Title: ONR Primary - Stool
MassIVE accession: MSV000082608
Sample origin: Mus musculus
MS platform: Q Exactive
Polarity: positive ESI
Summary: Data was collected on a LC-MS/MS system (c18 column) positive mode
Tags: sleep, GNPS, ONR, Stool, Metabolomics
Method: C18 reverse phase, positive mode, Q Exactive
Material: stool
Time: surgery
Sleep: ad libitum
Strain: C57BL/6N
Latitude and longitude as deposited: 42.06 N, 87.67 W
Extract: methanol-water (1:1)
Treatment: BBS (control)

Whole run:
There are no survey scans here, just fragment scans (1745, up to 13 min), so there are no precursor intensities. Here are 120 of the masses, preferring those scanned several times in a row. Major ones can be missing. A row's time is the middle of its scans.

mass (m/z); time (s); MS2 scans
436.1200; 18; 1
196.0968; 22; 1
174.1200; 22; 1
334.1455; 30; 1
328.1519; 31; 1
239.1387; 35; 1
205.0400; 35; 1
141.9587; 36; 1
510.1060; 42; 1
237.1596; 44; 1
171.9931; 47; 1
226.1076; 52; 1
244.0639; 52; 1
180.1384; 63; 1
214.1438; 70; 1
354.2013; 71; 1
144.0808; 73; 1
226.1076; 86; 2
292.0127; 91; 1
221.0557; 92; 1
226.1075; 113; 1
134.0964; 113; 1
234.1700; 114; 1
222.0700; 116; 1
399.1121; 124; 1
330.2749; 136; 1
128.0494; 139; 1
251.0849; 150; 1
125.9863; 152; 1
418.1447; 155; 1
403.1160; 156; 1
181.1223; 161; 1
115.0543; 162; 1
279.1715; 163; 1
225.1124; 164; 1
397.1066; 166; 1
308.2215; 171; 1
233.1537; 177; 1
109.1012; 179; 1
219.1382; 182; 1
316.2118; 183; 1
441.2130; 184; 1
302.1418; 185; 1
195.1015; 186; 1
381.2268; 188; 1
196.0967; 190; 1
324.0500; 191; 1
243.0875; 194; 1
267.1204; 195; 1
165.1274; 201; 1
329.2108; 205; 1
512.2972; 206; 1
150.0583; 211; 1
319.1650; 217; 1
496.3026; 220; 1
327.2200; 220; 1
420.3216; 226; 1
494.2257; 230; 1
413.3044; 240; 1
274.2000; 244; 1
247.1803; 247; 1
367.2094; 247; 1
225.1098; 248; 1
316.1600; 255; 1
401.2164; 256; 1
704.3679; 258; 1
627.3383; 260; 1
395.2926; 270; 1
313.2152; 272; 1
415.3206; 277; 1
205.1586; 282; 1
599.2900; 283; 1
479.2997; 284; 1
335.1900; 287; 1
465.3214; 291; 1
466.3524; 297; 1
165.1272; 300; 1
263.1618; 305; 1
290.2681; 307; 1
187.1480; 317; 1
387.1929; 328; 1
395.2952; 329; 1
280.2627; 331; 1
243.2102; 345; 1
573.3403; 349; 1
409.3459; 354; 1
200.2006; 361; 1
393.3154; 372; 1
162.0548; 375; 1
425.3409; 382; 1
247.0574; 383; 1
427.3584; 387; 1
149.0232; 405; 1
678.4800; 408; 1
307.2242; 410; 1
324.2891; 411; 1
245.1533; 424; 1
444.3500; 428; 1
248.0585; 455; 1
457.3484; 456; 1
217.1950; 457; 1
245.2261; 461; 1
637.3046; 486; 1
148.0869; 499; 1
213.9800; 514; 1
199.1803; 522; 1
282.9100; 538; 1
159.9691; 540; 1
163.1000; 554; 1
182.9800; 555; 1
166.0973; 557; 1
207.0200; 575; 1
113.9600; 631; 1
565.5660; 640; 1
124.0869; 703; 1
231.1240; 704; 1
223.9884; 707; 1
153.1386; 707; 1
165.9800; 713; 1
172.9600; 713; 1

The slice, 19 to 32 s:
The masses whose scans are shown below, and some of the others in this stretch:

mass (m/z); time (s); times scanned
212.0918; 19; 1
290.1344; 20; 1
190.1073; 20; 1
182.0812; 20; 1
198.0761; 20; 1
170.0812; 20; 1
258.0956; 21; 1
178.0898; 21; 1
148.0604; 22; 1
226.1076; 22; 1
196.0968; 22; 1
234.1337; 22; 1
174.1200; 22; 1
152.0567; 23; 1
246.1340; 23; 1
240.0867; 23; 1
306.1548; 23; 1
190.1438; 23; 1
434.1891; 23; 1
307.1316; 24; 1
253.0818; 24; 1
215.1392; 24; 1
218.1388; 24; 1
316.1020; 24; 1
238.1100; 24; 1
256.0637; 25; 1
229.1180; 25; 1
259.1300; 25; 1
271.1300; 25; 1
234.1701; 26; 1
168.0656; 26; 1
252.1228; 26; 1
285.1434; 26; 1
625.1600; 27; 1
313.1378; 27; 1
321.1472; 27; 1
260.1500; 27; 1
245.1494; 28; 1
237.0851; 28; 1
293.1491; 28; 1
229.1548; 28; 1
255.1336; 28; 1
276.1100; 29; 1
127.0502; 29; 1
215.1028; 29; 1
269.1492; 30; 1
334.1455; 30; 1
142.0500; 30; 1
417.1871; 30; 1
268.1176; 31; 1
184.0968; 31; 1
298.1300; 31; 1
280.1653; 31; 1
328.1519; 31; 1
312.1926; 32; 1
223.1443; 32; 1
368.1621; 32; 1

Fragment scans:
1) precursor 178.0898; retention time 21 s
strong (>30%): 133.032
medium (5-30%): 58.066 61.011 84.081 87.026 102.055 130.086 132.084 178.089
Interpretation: C7H16NO2S+; most likely C7H15NO2S as [M+H]+. No structure assigned. Likely class: Carboxylic acids and derivatives.
Assigned peaks: 178.089 C7H16NO2S+ precursor; 133.032 C5H9O2S+ loss of C2H7N; 132.084 C6H14NS+ loss of CH2O2; 130.086 C6H12NO2+ loss of CH4S; 102.055 C4H8NO2+ loss of C3H8S; 87.026 C4H7S+ loss of C3H9NO2; 84.081 C5H10N+ loss of C2H6O2S; 61.011 C2H5S+; 58.066 C3H8N+
Ranked candidates for C7H15NO2S [M+H]+: 2-(dimethylamino)-4-methylsulfanylbutanoic acid, CSCCC(C(=O)O)N(C)C, p=0.35; 2-(ethylamino)-4-methylsulfanylbutanoic acid, CCNC(CCSC)C(=O)O, p=0.06; none of these, p=0.59

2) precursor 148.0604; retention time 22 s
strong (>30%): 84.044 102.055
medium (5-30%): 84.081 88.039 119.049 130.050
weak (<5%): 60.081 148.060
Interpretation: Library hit: glutamic acid; C5H9NO4; [M+H]+; NC(CCC(=O)O)C(=O)O. Compound class: Organic acids and derivatives / Carboxylic acids and derivatives.
Assigned peaks: 148.060 C5H10NO4+ precursor; 130.050 C5H8NO3+ loss of H2O; 102.055 C4H8NO2+ loss of CH2O2; 84.044 C4H6NO+ loss of CH2O2 + H2O

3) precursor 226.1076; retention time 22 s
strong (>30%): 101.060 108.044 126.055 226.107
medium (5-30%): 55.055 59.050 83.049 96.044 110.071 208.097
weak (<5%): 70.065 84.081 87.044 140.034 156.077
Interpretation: C11H16NO4+; most likely C11H15NO4 as [M+H]+. No structure assigned.
Assigned peaks: 226.107 C11H16NO4+ precursor; 208.097 C11H14NO3+ loss of H2O; 126.055 C6H8NO2+; 108.044 C6H6NO+; 101.060 C5H9O2+; 96.044 C5H6NO+; 83.049 C5H7O+; 59.050 C3H7O+; 55.055 C4H7+

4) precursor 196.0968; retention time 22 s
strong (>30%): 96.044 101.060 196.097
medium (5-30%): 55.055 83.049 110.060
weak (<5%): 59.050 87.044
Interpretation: The ion is C10H14NO3+.
Assigned peaks: 196.097 C10H14NO3+ precursor; 110.060 C6H8NO+ loss of C4H6O2; 101.060 C5H9O2+ loss of C5H5NO; 96.044 C5H6NO+; 87.044 C4H7O2+; 83.049 C5H7O+; 59.050 C3H7O+; 55.055 C4H7+
Ranked candidates for C10H13NO3 [M+H]+: 5-(4-oxo-1-pyridinyl)pentanoic acid, O=C(O)CCCCn1ccc(=O)cc1, p=0.14; O=C([O-])CCCC[n+]1cccc(O)c1 (in silico), p=0.03; none of these, p=0.83

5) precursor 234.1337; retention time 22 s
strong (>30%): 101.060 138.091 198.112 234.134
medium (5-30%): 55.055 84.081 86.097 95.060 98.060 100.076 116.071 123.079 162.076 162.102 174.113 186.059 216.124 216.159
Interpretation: C10H20NO5+; most likely C10H19NO5 as [M+H]+. No structure assigned.
Assigned peaks: 234.134 C10H20NO5+ precursor; 216.124 C10H18NO4+ loss of H2O; 198.112 C10H16NO3+ loss of 2 H2O; 174.113 C8H16NO3+ loss of C2H4O2; 162.076 C6H12NO4+ loss of C4H8O; 138.091 C8H12NO+; 116.071 C5H10NO2+; 101.060 C5H9O2+; 100.076 C5H10NO+; 98.060 C5H8NO+; 86.097 C5H12N+; 84.081 C5H10N+; 55.055 C4H7+

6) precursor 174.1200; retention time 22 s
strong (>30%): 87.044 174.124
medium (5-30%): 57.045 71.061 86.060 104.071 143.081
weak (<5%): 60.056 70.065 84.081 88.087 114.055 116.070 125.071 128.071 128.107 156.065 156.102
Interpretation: No confident formula. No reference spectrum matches.

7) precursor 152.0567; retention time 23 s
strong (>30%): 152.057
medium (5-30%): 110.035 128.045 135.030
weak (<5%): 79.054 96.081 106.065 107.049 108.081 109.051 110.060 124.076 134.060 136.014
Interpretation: The ion is C5H6N5O+. Likely class: Imidazopyrimidines.
Assigned peaks: 152.057 C5H6N5O+ precursor; 135.030 C5H3N4O+ loss of NH3; 110.035 C4H4N3O+ loss of CH2N2; 109.051 C4H5N4+ loss of HNCO

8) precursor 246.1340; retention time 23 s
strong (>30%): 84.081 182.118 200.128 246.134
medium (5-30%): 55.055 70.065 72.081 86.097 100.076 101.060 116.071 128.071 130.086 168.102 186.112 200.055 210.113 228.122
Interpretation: C11H20NO5+; most likely C11H19NO5 as [M+H]+. No structure assigned. Likely class: Carboxylic acids and derivatives.
Assigned peaks: 246.134 C11H20NO5+ precursor; 228.122 C11H18NO4+ loss of H2O; 210.113 C11H16NO3+ loss of 2 H2O; 200.128 C10H18NO3+ loss of CH2O2; 186.112 C9H16NO3+ loss of C2H4O2; 182.118 C10H16NO2+ loss of CH2O2 + H2O; 168.102 C9H14NO2+ loss of C2H6O3; 130.086 C6H12NO2+; 128.071 C6H10NO2+; 116.071 C5H10NO2+; 101.060 C5H9O2+; 100.076 C5H10NO+; 86.097 C5H12N+; 84.081 C5H10N+; 72.081 C4H10N+; 70.065 C4H8N+; 55.055 C4H7+

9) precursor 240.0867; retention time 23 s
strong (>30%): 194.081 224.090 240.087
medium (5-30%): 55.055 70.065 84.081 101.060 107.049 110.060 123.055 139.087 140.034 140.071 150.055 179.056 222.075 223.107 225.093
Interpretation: C11H14NO5+; most likely C11H13NO5 as [M+H]+. No structure assigned.
Assigned peaks: 240.087 C11H14NO5+ precursor; 194.081 C10H12NO3+ loss of CH2O2; 150.055 C8H8NO2+ loss of C3H6O3; 140.071 C7H10NO2+; 140.034 C6H6NO3+; 110.060 C6H8NO+; 107.049 C7H7O+; 101.060 C5H9O2+; 84.081 C5H10N+; 70.065 C4H8N+; 55.055 C4H7+

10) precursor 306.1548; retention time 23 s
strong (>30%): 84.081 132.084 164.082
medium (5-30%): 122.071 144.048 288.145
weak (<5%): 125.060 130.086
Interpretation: Tentative composition C13H24NO7+. This ion alone may not settle the call. Much of the strong signal is not assigned to this ion.

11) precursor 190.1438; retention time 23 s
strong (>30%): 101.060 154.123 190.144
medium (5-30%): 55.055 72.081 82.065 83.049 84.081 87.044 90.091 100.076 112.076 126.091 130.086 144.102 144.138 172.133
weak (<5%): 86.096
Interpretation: C9H20NO3+; most likely C9H19NO3 as [M+H]+. No structure assigned.
Assigned peaks: 190.144 C9H20NO3+ precursor; 172.133 C9H18NO2+ loss of H2O; 154.123 C9H16NO+ loss of 2 H2O; 144.138 C8H18NO+ loss of CH2O2; 144.102 C7H14NO2+ loss of C2H6O; 130.086 C6H12NO2+ loss of C3H8O; 126.091 C7H12NO+; 112.076 C6H10NO+; 101.060 C5H9O2+ loss of C4H11NO; 100.076 C5H10NO+ loss of C4H10O2; 90.091 C4H12NO+; 87.044 C4H7O2+; 86.096 C5H12N+; 84.081 C5H10N+; 83.049 C5H7O+; 82.065 C5H8N+; 72.081 C4H10N+; 55.055 C4H7+
Ranked candidates for C9H19NO3 [M+H]+: CC(O)C(C)NCCCCC(=O)O (in silico), p=0.08; 5-(4-hydroxybutylamino)pentanoic acid, O=C(O)CCCCNCCCCO, p=0.07; none of these, p=0.85

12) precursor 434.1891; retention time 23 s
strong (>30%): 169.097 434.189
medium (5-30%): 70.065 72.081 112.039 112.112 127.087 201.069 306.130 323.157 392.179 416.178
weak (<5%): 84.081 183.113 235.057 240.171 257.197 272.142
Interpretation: C17H32N5O4S2+; most likely C17H31N5O4S2 as [M+H]+. No structure assigned. Likely class: Carboxylic acids and derivatives.
Assigned peaks: 434.189 C17H32N5O4S2+ precursor; 416.178 C17H30N5O3S2+ loss of H2O; 392.179 C15H30N5O3S2+ loss of C2H2O; 323.157 C12H27N4O2S2+; 306.130 C12H24N3O2S2+; 272.142 C12H22N3O2S+; 257.197 C12H25N4O2+; 240.171 C12H22N3O2+; 183.113 C9H15N2O2+; 169.097 C8H13N2O2+; 127.087 C6H11N2O+; 112.112 C7H14N+; 112.039 C5H6NO2+; 84.081 C5H10N+; 72.081 C4H10N+; 70.065 C4H8N+

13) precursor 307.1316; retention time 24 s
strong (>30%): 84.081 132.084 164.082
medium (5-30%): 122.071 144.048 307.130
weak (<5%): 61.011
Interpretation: Tentative composition C12H23N2O5S+.
Assigned peaks: 307.130 C12H23N2O5S+ precursor; 144.048 C6H10NOS+; 132.084 C6H14NS+; 84.081 C5H10N+

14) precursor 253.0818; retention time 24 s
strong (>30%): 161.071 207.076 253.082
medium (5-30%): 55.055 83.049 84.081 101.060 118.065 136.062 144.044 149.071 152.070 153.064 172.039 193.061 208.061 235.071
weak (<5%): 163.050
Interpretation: C11H13N2O5+; most likely C11H12N2O5 as [M+H]+. No structure assigned.
Assigned peaks: 253.082 C11H13N2O5+ precursor; 235.071 C11H11N2O4+ loss of H2O; 208.061 C10H10NO4+ loss of CH3NO; 207.076 C10H11N2O3+ loss of CH2O2; 193.061 C9H9N2O3+ loss of C2H4O2; 172.039 C10H6NO2+; 163.050 C8H7N2O2+ loss of C3H6O3; 161.071 C9H9N2O+ loss of C2H4O4; 152.070 C8H10NO2+; 149.071 C8H9N2O+; 144.044 C9H6NO+; 118.065 C8H8N+; 101.060 C5H9O2+; 84.081 C5H10N+; 83.049 C5H7O+; 55.055 C4H7+
Ranked candidates for C11H12N2O5 [M+H]+: 2-[(2-aminobenzoyl)amino]butanedioic acid, Nc1ccccc1C(=O)NC(CC(=O)O)C(=O)O, p=0.10; none of these, p=0.90

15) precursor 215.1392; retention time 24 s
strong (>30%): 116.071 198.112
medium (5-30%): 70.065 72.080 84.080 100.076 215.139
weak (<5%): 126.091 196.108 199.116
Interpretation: C10H19N2O3+; most likely C10H18N2O3 as [M+H]+. No structure assigned. Likely class: Carboxylic acids and derivatives.
Assigned peaks: 215.139 C10H19N2O3+ precursor; 198.112 C10H16NO3+ loss of NH3; 126.091 C7H12NO+ loss of C3H7NO2; 116.071 C5H10NO2+ loss of C5H9NO; 100.076 C5H10NO+; 84.080 C5H10N+; 72.080 C4H10N+; 70.065 C4H8N+
Ranked candidates for C10H18N2O3 [M+H]+: 1-(5-aminopentanoyl)pyrrolidine-2-carboxylic acid, NCCCCC(=O)N1CCCC1C(=O)O (in silico), p=0.19; none of these, p=0.81

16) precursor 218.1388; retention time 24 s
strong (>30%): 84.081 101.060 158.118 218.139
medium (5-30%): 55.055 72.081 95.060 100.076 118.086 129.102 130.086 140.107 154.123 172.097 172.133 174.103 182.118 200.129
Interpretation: The ion is C10H20NO4+. Likely class: Carboxylic acids and derivatives.
Assigned peaks: 218.139 C10H20NO4+ precursor; 200.129 C10H18NO3+ loss of H2O; 182.118 C10H16NO2+ loss of 2 H2O; 172.133 C9H18NO2+ loss of CH2O2; 172.097 C8H14NO3+ loss of C2H6O; 158.118 C8H16NO2+ loss of C2H4O2; 154.123 C9H16NO+ loss of CH2O2 + H2O; 140.107 C8H14NO+ loss of C2H6O3; 130.086 C6H12NO2+ loss of C4H8O2; 118.086 C5H12NO2+; 101.060 C5H9O2+; 100.076 C5H10NO+; 84.081 C5H10N+; 72.081 C4H10N+; 55.055 C4H7+

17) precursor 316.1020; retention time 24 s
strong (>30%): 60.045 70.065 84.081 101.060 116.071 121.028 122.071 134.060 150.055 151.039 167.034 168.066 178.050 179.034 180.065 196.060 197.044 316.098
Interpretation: Candidate ion formulas, none certain: C13H18NO8+, score 0.87. Assuming C13H18NO8+: fragment formulas: 197.044 C9H9O5+, 196.060 C9H10NO4+, 180.065 C9H10NO3+, 179.034 C9H7O4+, 178.050 C9H8NO3+, 168.066 C8H10NO3+, 167.034 C8H7O4+, 151.039 C8H7O3+, 150.055 C8H8NO2+, 134.060 C8H8NO+, 121.028 C7H5O2+, 116.071 C5H10NO2+, 101.060 C5H9O2+, 84.081 C5H10N+, 70.065 C4H8N+, 60.045 C2H6NO+. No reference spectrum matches. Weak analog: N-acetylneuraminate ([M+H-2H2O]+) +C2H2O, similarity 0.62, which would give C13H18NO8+.

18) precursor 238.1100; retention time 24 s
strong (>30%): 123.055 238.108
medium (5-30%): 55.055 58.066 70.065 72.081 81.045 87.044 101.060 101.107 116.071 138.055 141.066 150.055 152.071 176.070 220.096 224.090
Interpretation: Tentative composition C9H20NO4S+. A better scan would help confirm this. Much of the strong signal is not assigned to this ion.

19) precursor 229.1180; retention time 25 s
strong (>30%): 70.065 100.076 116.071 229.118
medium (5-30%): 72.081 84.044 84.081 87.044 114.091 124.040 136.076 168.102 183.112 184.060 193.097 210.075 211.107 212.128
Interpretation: The ion is C10H17N2O4+. Likely class: Carboxylic acids and derivatives.
Assigned peaks: 229.118 C10H17N2O4+ precursor; 211.107 C10H15N2O3+ loss of H2O; 193.097 C10H13N2O2+ loss of 2 H2O; 184.060 C8H10NO4+ loss of C2H7N; 183.112 C9H15N2O2+ loss of CH2O2; 168.102 C9H14NO2+ loss of CH3NO2; 136.076 C8H10NO+ loss of C2H7NO3; 124.040 C6H6NO2+; 116.071 C5H10NO2+; 114.091 C6H12NO+; 100.076 C5H10NO+; 87.044 C4H7O2+; 84.081 C5H10N+; 84.044 C4H6NO+; 72.081 C4H10N+; 70.065 C4H8N+
Ranked candidates for C10H16N2O4 [M+H]+: Hydroxyprolyl-Proline, O=C(O)C1CCCN1C(=O)C1CC(O)CN1, p=0.16; none of these, p=0.84

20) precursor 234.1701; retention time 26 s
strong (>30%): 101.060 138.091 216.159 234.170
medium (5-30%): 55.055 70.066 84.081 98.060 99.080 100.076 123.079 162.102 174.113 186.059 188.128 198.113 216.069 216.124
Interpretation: Tentative composition C11H24NO4+.
Assigned peaks: 234.170 C11H24NO4+ precursor; 216.159 C11H22NO3+ loss of H2O; 188.128 C9H18NO3+ loss of C2H6O; 174.113 C8H16NO3+ loss of C3H8O; 138.091 C8H12NO+; 101.060 C5H9O2+; 100.076 C5H10NO+; 99.080 C6H11O+; 98.060 C5H8NO+; 84.081 C5H10N+; 70.066 C4H8N+; 55.055 C4H7+

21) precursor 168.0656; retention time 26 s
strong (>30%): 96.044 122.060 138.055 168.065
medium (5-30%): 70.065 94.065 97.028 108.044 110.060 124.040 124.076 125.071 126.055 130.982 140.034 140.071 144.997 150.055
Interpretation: The ion is C8H10NO3+.
Assigned peaks: 168.065 C8H10NO3+ precursor; 150.055 C8H8NO2+ loss of H2O; 140.071 C7H10NO2+ loss of CO; 140.034 C6H6NO3+ loss of C2H4; 138.055 C7H8NO2+ loss of CH2O; 126.055 C6H8NO2+ loss of C2H2O; 124.076 C7H10NO+ loss of CO2; 124.040 C6H6NO2+ loss of C2H4O; 122.060 C7H8NO+ loss of CH2O2; 110.060 C6H8NO+ loss of C2H2O2; 108.044 C6H6NO+ loss of C2H4O2; 97.028 C5H5O2+ loss of C3H5NO; 96.044 C5H6NO+ loss of C3H4O2; 94.065 C6H8N+ loss of C2H2O3; 70.065 C4H8N+ loss of C4H2O3

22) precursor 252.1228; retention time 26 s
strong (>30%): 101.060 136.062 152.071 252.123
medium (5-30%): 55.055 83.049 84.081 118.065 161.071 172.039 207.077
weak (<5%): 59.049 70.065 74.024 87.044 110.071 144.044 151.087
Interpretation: The ion is C13H18NO4+.
Assigned peaks: 252.123 C13H18NO4+ precursor; 172.039 C10H6NO2+; 152.071 C8H10NO2+; 118.065 C8H8N+; 101.060 C5H9O2+; 87.044 C4H7O2+; 84.081 C5H10N+; 83.049 C5H7O+; 74.024 C2H4NO2+; 70.065 C4H8N+; 59.049 C3H7O+; 55.055 C4H7+

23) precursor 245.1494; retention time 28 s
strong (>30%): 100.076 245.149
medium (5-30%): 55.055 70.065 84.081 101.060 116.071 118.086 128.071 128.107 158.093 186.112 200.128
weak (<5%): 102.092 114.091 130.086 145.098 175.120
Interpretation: The ion is C11H21N2O4+. Likely class: Carboxylic acids and derivatives.
Assigned peaks: 245.149 C11H21N2O4+ precursor; 200.128 C10H18NO3+ loss of CH3NO; 186.112 C9H16NO3+ loss of C2H5NO; 145.098 C6H13N2O2+; 130.086 C6H12NO2+; 128.107 C7H14NO+; 128.071 C6H10NO2+; 118.086 C5H12NO2+; 116.071 C5H10NO2+; 114.091 C6H12NO+; 102.092 C5H12NO+; 101.060 C5H9O2+; 100.076 C5H10NO+; 84.081 C5H10N+; 70.065 C4H8N+; 55.055 C4H7+

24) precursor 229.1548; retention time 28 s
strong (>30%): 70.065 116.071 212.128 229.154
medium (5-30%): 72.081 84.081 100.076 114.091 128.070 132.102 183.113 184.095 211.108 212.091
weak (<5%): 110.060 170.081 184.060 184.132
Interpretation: C11H21N2O3+; most likely C11H20N2O3 as [M+H]+. No structure assigned. Likely class: Carboxylic acids and derivatives.
Assigned peaks: 229.154 C11H21N2O3+ precursor; 212.128 C11H18NO3+ loss of NH3; 184.132 C10H18NO2+ loss of CH3NO; 183.113 C9H15N2O2+ loss of C2H6O; 170.081 C8H12NO3+ loss of C3H9N; 132.102 C6H14NO2+ loss of C5H7NO; 128.070 C6H10NO2+; 116.071 C5H10NO2+; 114.091 C6H12NO+; 110.060 C6H8NO+; 100.076 C5H10NO+; 84.081 C5H10N+; 72.081 C4H10N+; 70.065 C4H8N+
Ranked candidates for C11H20N2O3 [M+H]+: 1-(6-aminohexanoyl)pyrrolidine-2-carboxylic acid, NCCCCCC(=O)N1CCCC1C(=O)O (in silico), p=0.19; none of these, p=0.81

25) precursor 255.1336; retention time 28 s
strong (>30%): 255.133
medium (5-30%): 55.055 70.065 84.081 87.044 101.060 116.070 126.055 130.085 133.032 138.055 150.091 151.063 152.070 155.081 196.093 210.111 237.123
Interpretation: C12H19N2O4+; most likely C12H18N2O4 as [M+H]+. No structure assigned. Likely class: Carboxylic acids and derivatives.
Assigned peaks: 255.133 C12H19N2O4+ precursor; 237.123 C12H17N2O3+ loss of H2O; 155.081 C7H11N2O2+; 152.070 C8H10NO2+; 151.063 C8H9NO2+•; 150.091 C9H12NO+; 138.055 C7H8NO2+; 130.085 C6H12NO2+; 126.055 C6H8NO2+; 116.070 C5H10NO2+; 101.060 C5H9O2+; 87.044 C4H7O2+; 84.081 C5H10N+; 70.065 C4H8N+; 55.055 C4H7+
Ranked candidates for C12H18N2O4 [M+H]+: Pyridosine, Cc1cc(=O)c(O)cn1CCCCC(N)C(=O)O, p=0.17; Furosine, NC(CCCCNCC(=O)c1ccco1)C(=O)O, p=0.07; Cc1c(O)c(=O)ccn1CCCCC(N)C(=O)O, p=0.04; none of these, p=0.72

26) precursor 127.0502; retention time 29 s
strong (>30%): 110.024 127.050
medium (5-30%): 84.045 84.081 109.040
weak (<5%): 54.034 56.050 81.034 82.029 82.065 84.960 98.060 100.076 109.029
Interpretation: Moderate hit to Thymine, Cc1cnc(O)nc1O; C5H6N2O2 as [M+H]+. The formula is firmer than the structure. Compound class: Organoheterocyclic compounds > Diazines.
Assigned peaks: 127.050 C5H7N2O2+ precursor; 110.024 C5H4NO2+ loss of NH3; 109.040 C5H5N2O+ loss of H2O; 84.045 C4H6NO+ loss of HNCO; 82.029 C4H4NO+ loss of CH3NO; 56.050 C3H6N+ loss of C2HNO2; 54.034 C3H4N+ loss of C2H3NO2

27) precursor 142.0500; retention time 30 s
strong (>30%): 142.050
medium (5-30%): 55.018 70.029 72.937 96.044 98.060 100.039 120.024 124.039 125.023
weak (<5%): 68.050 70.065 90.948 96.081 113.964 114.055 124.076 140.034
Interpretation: The ion is C6H8NO3+.
Assigned peaks: 142.050 C6H8NO3+ precursor; 125.023 C6H5O3+ loss of NH3; 124.039 C6H6NO2+ loss of H2O; 114.055 C5H8NO2+ loss of CO; 100.039 C4H6NO2+ loss of C2H2O; 98.060 C5H8NO+ loss of CO2; 96.044 C5H6NO+ loss of CH2O2; 70.065 C4H8N+ loss of C2O3; 70.029 C3H4NO+ loss of C3H4O2; 68.050 C4H6N+ loss of C2H2O3; 55.018 C3H3O+ loss of C3H5NO2

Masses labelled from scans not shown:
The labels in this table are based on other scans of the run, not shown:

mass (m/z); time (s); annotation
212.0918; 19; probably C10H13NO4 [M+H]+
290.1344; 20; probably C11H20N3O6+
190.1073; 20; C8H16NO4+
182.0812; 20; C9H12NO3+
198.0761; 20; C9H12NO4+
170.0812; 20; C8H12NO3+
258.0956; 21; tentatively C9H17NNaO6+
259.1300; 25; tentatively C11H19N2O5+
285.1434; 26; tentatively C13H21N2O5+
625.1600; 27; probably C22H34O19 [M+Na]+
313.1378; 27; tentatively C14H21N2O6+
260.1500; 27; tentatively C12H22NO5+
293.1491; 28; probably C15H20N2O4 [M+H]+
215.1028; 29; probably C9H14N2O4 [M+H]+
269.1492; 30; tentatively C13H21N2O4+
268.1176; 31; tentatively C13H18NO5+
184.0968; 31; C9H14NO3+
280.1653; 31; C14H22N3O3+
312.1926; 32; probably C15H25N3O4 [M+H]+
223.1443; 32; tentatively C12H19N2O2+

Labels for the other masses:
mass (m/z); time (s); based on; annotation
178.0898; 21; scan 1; probably C7H15NO2S [M+H]+
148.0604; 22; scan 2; putatively glutamic acid, C5H9NO4 [M+H]+
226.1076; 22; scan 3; probably C11H15NO4 [M+H]+
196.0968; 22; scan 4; C10H14NO3+
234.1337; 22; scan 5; probably C10H19NO5 [M+H]+
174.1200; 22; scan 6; unknown
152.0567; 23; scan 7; C5H6N5O+
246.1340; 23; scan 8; probably C11H19NO5 [M+H]+
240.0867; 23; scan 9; probably C11H13NO5 [M+H]+
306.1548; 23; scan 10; tentatively C13H24NO7+ (the spectrum may be mixed)
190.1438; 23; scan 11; probably C9H19NO3 [M+H]+
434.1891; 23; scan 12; probably C17H31N5O4S2 [M+H]+
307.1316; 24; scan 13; tentatively C12H23N2O5S+
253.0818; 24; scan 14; probably C11H12N2O5 [M+H]+
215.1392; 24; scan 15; probably C10H18N2O3 [M+H]+
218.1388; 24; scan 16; C10H20NO4+
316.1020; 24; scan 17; unknown
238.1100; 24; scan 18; tentatively C9H20NO4S+ (the spectrum may be mixed)
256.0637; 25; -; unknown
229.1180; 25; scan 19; C10H17N2O4+
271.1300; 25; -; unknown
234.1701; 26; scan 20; tentatively C11H24NO4+
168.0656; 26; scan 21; C8H10NO3+
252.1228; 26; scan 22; C13H18NO4+
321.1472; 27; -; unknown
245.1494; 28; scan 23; C11H21N2O4+
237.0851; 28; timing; probably [M+Na]+ of the molecule that gives 215.1028 (C9H14N2O4)
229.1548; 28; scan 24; probably C11H20N2O3 [M+H]+
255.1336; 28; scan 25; probably C12H18N2O4 [M+H]+
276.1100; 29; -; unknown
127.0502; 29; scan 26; tentatively Thymine or an isomer, C5H6N2O2 [M+H]+
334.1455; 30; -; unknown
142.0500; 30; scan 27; C6H8NO3+
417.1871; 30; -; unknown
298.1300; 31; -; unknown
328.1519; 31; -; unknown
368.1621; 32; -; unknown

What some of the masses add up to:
- At 29 s, 2 masses probably come from one molecule, C9H14N2O4: 215.1028 [M+H]+ and 237.0851 [M+Na]+.